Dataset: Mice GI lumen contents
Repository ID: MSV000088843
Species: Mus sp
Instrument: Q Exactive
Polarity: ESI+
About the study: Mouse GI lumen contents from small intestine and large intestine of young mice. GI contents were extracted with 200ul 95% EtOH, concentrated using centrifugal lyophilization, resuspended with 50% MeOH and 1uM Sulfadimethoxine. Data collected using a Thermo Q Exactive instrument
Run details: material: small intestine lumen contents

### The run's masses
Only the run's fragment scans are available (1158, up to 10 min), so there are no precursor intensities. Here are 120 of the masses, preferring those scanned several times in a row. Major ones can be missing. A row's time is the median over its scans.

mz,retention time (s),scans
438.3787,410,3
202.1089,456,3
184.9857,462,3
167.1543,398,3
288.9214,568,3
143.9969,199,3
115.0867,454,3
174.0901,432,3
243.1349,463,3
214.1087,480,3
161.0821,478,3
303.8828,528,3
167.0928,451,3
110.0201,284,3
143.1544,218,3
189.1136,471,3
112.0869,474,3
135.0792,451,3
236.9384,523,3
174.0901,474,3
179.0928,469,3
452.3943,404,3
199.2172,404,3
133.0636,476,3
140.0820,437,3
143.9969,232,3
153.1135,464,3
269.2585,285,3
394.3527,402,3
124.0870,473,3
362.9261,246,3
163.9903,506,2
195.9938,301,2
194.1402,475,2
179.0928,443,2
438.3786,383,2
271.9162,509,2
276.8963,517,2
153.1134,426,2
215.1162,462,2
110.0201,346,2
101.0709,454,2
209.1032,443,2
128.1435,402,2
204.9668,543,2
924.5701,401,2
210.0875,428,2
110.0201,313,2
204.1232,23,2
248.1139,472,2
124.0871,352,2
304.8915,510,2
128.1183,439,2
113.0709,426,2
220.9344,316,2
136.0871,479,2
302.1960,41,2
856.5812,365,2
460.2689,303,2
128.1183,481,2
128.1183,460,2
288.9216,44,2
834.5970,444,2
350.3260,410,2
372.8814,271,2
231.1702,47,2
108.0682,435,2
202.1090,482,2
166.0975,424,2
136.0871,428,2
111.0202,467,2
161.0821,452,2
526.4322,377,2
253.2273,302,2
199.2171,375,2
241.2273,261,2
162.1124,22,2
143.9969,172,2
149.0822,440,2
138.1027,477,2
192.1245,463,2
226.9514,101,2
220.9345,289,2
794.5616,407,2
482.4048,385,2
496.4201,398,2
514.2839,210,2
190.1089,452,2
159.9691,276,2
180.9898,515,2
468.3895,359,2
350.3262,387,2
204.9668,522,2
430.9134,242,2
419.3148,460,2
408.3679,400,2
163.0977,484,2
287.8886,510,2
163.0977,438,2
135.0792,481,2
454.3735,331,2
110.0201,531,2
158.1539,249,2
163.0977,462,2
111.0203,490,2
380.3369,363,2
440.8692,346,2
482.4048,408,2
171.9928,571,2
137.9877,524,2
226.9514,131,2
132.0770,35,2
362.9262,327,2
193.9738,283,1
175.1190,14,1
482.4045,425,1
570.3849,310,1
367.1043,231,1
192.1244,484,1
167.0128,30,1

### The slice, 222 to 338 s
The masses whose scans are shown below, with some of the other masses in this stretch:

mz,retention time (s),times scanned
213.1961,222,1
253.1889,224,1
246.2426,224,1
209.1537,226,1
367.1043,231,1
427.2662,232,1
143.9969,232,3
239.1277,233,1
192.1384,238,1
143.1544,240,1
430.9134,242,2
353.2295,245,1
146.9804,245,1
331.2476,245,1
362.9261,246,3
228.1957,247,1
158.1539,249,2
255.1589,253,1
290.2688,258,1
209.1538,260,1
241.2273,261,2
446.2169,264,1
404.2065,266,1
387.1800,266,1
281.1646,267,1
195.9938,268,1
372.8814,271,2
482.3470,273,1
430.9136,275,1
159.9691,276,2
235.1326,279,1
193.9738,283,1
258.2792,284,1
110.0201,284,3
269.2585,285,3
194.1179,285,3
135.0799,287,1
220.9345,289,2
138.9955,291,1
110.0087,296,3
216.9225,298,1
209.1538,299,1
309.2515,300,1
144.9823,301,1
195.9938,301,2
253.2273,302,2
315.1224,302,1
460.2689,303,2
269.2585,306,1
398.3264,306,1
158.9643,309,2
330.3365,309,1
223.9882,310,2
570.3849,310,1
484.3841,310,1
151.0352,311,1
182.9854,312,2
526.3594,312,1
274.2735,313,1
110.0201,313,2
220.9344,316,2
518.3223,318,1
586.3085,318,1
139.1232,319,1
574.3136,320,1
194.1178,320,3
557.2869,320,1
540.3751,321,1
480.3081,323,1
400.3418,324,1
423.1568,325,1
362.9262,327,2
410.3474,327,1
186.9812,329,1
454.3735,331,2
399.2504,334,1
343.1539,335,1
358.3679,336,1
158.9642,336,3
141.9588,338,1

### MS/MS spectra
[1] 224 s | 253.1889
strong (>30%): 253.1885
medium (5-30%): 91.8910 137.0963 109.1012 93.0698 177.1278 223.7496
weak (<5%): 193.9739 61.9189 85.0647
Low-mass fragments fit 85.0647 C5H9O+. No formula scored well. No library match.

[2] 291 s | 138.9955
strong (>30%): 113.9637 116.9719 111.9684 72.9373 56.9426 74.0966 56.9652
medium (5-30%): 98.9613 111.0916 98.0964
Reads as inorganic or metal-containing ion. Confidence 0.80.

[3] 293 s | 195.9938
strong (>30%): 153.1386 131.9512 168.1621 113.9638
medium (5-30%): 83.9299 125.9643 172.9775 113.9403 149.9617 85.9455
Reads as inorganic or metal-containing ion. Confidence 0.80.

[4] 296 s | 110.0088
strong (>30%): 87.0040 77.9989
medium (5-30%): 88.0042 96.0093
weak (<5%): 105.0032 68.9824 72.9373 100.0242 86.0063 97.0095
Likely magnesium adduct ion: MgC3H4NO2+. Confidence 0.94.

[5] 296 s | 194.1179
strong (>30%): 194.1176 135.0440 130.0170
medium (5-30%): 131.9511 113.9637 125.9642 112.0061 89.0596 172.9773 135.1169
Losses from the precursor: C3H9N to 135.0440. Ion formula probably C11H16NO2+. A better scan would help confirm this. Much of the strong signal is not assigned to this ion.

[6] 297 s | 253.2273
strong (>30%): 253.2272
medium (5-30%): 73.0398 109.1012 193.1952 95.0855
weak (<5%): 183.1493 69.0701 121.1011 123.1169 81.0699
Ion formula probably C15H29N2O+. Confidence 0.80.

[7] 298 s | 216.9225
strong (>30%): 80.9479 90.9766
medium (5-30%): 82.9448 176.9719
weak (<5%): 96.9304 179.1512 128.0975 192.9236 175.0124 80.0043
Likely salt cluster ion: C2O2ClF3Na3+. Confidence 0.97.

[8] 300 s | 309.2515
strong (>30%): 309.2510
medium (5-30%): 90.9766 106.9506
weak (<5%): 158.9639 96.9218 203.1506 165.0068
Ion formula probably C16H34N2NaO2+. This ion alone may not settle the call.

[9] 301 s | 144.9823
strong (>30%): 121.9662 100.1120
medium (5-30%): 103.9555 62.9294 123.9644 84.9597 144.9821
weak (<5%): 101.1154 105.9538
Reads as inorganic or metal-containing ion. Confidence 0.80.

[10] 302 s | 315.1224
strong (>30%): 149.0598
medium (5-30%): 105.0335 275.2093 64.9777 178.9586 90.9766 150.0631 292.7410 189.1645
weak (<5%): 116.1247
Likely Diethylene glycol dibenzoate, O=C(OCCOCCOC(=O)c1ccccc1)c1ccccc1 (C18H18O5, [M+H]+). Confidence 0.85.
Candidates for C18H18O5 [M+H]+, with the chance of each:
- Diethylene glycol dibenzoate, O=C(OCCOCCOC(=O)c1ccccc1)c1ccccc1 0.85
- something else 0.15

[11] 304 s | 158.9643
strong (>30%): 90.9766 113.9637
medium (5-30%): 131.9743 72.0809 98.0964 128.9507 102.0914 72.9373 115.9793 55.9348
Reads as salt cluster ion. Confidence 0.80.

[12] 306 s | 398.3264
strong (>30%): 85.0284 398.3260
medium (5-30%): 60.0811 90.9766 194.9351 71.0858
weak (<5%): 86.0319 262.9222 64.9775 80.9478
Ion formula C23H44NO4+; adduct and structure open. A better scan would help confirm this. Confidence 0.98.

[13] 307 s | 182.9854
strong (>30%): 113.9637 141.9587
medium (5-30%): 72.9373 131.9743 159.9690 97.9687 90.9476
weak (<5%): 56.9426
Reads as inorganic or metal-containing ion. Confidence 0.80.

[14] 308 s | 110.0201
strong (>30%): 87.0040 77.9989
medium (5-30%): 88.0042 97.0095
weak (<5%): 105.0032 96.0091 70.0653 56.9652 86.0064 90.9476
Reads as inorganic or metal-containing ion. Confidence 0.91.

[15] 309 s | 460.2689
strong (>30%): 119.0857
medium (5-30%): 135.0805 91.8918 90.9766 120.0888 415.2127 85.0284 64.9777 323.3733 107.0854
Low-mass fragments fit 135.0805 C9H11O+, 119.0857 C9H11+, 107.0854 C8H11+, 85.0284 C4H5O2+. Tentative formulas, best first: C26H38NO6+, score 0.50. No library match.

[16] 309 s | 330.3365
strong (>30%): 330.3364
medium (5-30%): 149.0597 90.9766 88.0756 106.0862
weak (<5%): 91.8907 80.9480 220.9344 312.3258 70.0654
Losses from the precursor: H2O to 312.3258. Ion formula C20H44NO2+; adduct and structure open.

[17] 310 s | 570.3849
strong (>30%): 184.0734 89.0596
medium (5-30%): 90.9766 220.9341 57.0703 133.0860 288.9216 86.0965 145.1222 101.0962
Low-mass fragments fit 145.1222 C8H17O2+, 133.0860 C6H13O3+, 89.0596 C4H9O2+, 86.0965 C5H12N+, 57.0703 C4H9+. Often a marker: 89.0596 (polyethylene glycol unit); isomers are possible. No formula scored well. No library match.

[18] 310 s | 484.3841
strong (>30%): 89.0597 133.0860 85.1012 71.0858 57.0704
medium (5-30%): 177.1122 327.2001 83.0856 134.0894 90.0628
[M+NH4]+ of C24H50O8; a weak lead is CCCCCCCCCCOCCOCCOCCOCCOCCOCCOCCO or something close to it. Confidence 0.65. Class: Organooxygen compounds.

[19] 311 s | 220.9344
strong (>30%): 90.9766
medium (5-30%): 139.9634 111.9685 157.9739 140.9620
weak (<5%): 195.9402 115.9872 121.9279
Reads as inorganic or metal-containing ion. Confidence 0.80.

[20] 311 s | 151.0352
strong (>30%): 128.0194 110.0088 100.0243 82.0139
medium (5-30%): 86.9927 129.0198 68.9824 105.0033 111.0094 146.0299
Likely magnesium adduct ion: MgC5H7N2O2+. Confidence 0.79.

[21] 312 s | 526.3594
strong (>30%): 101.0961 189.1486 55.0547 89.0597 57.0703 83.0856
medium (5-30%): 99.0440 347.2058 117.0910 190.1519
[M+NH4]+ of C25H48O10; a weak lead is bis[2-[2-(2-butoxyethoxy)ethoxy]ethyl] pentanedioate, CCCCOCCOCCOCCOC(=O)CCCC(=O)OCCOCCOCCOCCCC or something close to it. Confidence 0.50.
Candidates for C25H48O10 [M+NH4]+, with the chance of each:
- bis[2-[2-(2-butoxyethoxy)ethoxy]ethyl] pentanedioate, CCCCOCCOCCOCCOC(=O)CCCC(=O)OCCOCCOCCOCCCC 0.34
- CCCCOCCOCCOCCOC(=O)CCC(CCOCCOCCOCCCC)C(=O)O 0.03
- something else 0.63

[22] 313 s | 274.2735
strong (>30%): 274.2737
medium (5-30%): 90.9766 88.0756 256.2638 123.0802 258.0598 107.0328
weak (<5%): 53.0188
Losses from the precursor: H2O to 256.2638. Ion formula C16H36NO2+; adduct and structure open.

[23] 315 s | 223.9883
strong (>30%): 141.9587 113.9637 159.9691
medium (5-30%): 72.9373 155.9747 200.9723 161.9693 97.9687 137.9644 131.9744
Reads as inorganic or metal-containing ion. Confidence 0.80.

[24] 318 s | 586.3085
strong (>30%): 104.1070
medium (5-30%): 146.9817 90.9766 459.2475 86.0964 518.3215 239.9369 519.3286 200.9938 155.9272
Low-mass fragments fit 104.1070 C5H14NO+, 86.0964 C5H12N+. Often a marker: 104.1070 (choline); isomers are possible. No formula scored well. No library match.

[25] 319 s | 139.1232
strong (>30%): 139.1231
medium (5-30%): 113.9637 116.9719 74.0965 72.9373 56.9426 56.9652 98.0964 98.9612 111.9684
Ion formula probably C8H15N2+. The call may need more than this one scan.

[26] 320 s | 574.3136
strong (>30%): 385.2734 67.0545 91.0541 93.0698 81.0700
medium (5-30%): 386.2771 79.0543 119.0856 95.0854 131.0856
A weak lead: LPG 22:6, C28H45O9P, [M+NH4]+. Confidence 0.55.

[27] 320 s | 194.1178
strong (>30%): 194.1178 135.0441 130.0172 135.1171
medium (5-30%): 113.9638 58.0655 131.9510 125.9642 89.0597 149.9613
Losses from the precursor: C3H9N to 135.0441. Ion formula probably C11H16NO2+. A better scan would help confirm this.

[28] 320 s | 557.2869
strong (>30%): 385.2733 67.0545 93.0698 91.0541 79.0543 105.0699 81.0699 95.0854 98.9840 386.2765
Appears at about the same time as scan 26, and the two masses fit one molecule, C28H45O9P, as [M+NH4]+ there and [M+H]+ here. A weak lead: LPG 22:6, C28H45O9P, [M+H]+. Confidence 0.64.

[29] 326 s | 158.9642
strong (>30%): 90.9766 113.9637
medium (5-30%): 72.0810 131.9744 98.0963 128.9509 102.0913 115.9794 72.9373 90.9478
Reads as salt cluster ion. Confidence 0.80.

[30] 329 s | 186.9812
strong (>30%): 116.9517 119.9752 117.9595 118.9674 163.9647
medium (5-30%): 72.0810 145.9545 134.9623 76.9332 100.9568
Reads as inorganic or metal-containing ion. Confidence 0.80.

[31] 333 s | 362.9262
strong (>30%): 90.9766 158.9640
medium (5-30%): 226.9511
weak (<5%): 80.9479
Reads as salt cluster ion. Confidence 0.94.

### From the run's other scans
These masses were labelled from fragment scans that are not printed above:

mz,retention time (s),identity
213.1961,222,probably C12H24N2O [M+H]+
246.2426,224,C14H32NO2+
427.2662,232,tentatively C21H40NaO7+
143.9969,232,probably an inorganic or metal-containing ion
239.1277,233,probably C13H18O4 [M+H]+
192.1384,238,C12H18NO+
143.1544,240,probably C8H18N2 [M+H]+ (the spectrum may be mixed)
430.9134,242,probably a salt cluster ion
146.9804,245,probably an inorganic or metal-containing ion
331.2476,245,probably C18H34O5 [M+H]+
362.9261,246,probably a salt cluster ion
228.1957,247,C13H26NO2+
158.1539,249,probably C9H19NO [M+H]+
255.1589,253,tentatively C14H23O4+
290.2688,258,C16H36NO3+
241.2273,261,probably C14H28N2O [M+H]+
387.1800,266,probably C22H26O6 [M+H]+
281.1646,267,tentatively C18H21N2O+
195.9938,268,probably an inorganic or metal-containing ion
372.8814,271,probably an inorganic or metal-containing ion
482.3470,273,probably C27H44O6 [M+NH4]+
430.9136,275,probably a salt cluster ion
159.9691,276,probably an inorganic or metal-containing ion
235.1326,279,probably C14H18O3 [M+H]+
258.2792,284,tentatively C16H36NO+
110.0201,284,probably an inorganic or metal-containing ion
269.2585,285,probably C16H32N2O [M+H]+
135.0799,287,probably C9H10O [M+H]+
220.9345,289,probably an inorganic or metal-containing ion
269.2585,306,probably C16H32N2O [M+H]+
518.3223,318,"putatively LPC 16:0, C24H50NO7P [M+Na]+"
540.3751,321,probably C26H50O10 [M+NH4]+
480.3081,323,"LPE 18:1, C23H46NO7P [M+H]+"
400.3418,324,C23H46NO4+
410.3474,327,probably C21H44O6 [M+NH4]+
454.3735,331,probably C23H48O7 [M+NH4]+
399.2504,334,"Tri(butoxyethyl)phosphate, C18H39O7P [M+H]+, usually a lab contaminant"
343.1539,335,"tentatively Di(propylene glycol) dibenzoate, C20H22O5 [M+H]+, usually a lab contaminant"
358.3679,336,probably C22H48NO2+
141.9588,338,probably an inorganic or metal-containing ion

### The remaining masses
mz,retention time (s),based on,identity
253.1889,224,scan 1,unknown
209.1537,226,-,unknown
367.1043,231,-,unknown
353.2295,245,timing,probably [M+Na]+ of the molecule that gives 331.2476 (C18H34O5)
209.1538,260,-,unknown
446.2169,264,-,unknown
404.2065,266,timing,probably [M+NH4]+ of the molecule that gives 387.1800 (C22H26O6)
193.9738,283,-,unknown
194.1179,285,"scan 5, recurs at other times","tentatively C11H16NO2+ (the spectrum may be mixed) (perhaps background, or a peak's tail)"
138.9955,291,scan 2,probably an inorganic or metal-containing ion
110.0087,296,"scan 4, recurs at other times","probably a magnesium adduct ion (perhaps background, or a peak's tail)"
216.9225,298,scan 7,probably a salt cluster ion
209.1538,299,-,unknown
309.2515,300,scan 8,tentatively C16H34N2NaO2+
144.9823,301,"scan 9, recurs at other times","probably an inorganic or metal-containing ion (perhaps background, or a peak's tail)"
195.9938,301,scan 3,probably an inorganic or metal-containing ion
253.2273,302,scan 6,tentatively C15H29N2O+
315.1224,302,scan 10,"likely Diethylene glycol dibenzoate, C18H18O5 [M+H]+, usually a lab contaminant"
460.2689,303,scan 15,unknown
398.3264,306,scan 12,probably C23H44NO4+
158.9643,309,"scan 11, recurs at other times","probably a salt cluster ion (perhaps background, or a peak's tail)"
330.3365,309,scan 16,probably C20H44NO2+
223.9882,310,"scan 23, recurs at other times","probably an inorganic or metal-containing ion (perhaps background, or a peak's tail)"
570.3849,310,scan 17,unknown
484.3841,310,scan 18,"tentatively CCCCCCCCCCOCCOCCOCCOCCOCCOCCOCCO or an isomer, C24H50O8 [M+NH4]+, usually a lab contaminant"
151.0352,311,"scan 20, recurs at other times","probably a magnesium adduct ion (perhaps background, or a peak's tail)"
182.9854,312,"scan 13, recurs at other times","probably an inorganic or metal-containing ion (perhaps background, or a peak's tail)"
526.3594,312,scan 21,"tentatively bis[2-[2-(2-butoxyethoxy)ethoxy]ethyl] pentanedioate or an isomer, C25H48O10 [M+NH4]+, usually a lab contaminant"
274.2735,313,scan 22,probably C16H36NO2+
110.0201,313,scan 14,probably an inorganic or metal-containing ion
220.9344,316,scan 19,probably an inorganic or metal-containing ion
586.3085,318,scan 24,unknown
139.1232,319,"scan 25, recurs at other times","tentatively C8H15N2+ (perhaps background, or a peak's tail)"
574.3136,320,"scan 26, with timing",probably [M+NH4]+ of the molecule that gives 557.2869 (tentatively LPG 22:6)
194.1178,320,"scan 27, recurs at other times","tentatively C11H16NO2+ (perhaps background, or a peak's tail)"
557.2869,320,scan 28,"tentatively LPG 22:6, C28H45O9P [M+H]+"
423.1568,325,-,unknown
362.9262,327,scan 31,probably a salt cluster ion
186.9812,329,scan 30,probably an inorganic or metal-containing ion
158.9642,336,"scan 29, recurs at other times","probably a salt cluster ion (perhaps background, or a peak's tail)"

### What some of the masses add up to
- At 245 s, 2 masses probably come from one molecule, C18H34O5: 331.2476 [M+H]+ and 353.2295 [M+Na]+.
- At 266 s, 2 masses probably come from one molecule, C22H26O6: 387.1800 [M+H]+ and 404.2065 [M+NH4]+.
- At 320 s, 2 masses probably come from one molecule, tentatively LPG 22:6 (C28H45O9P): 557.2869 [M+H]+ and 574.3136 [M+NH4]+.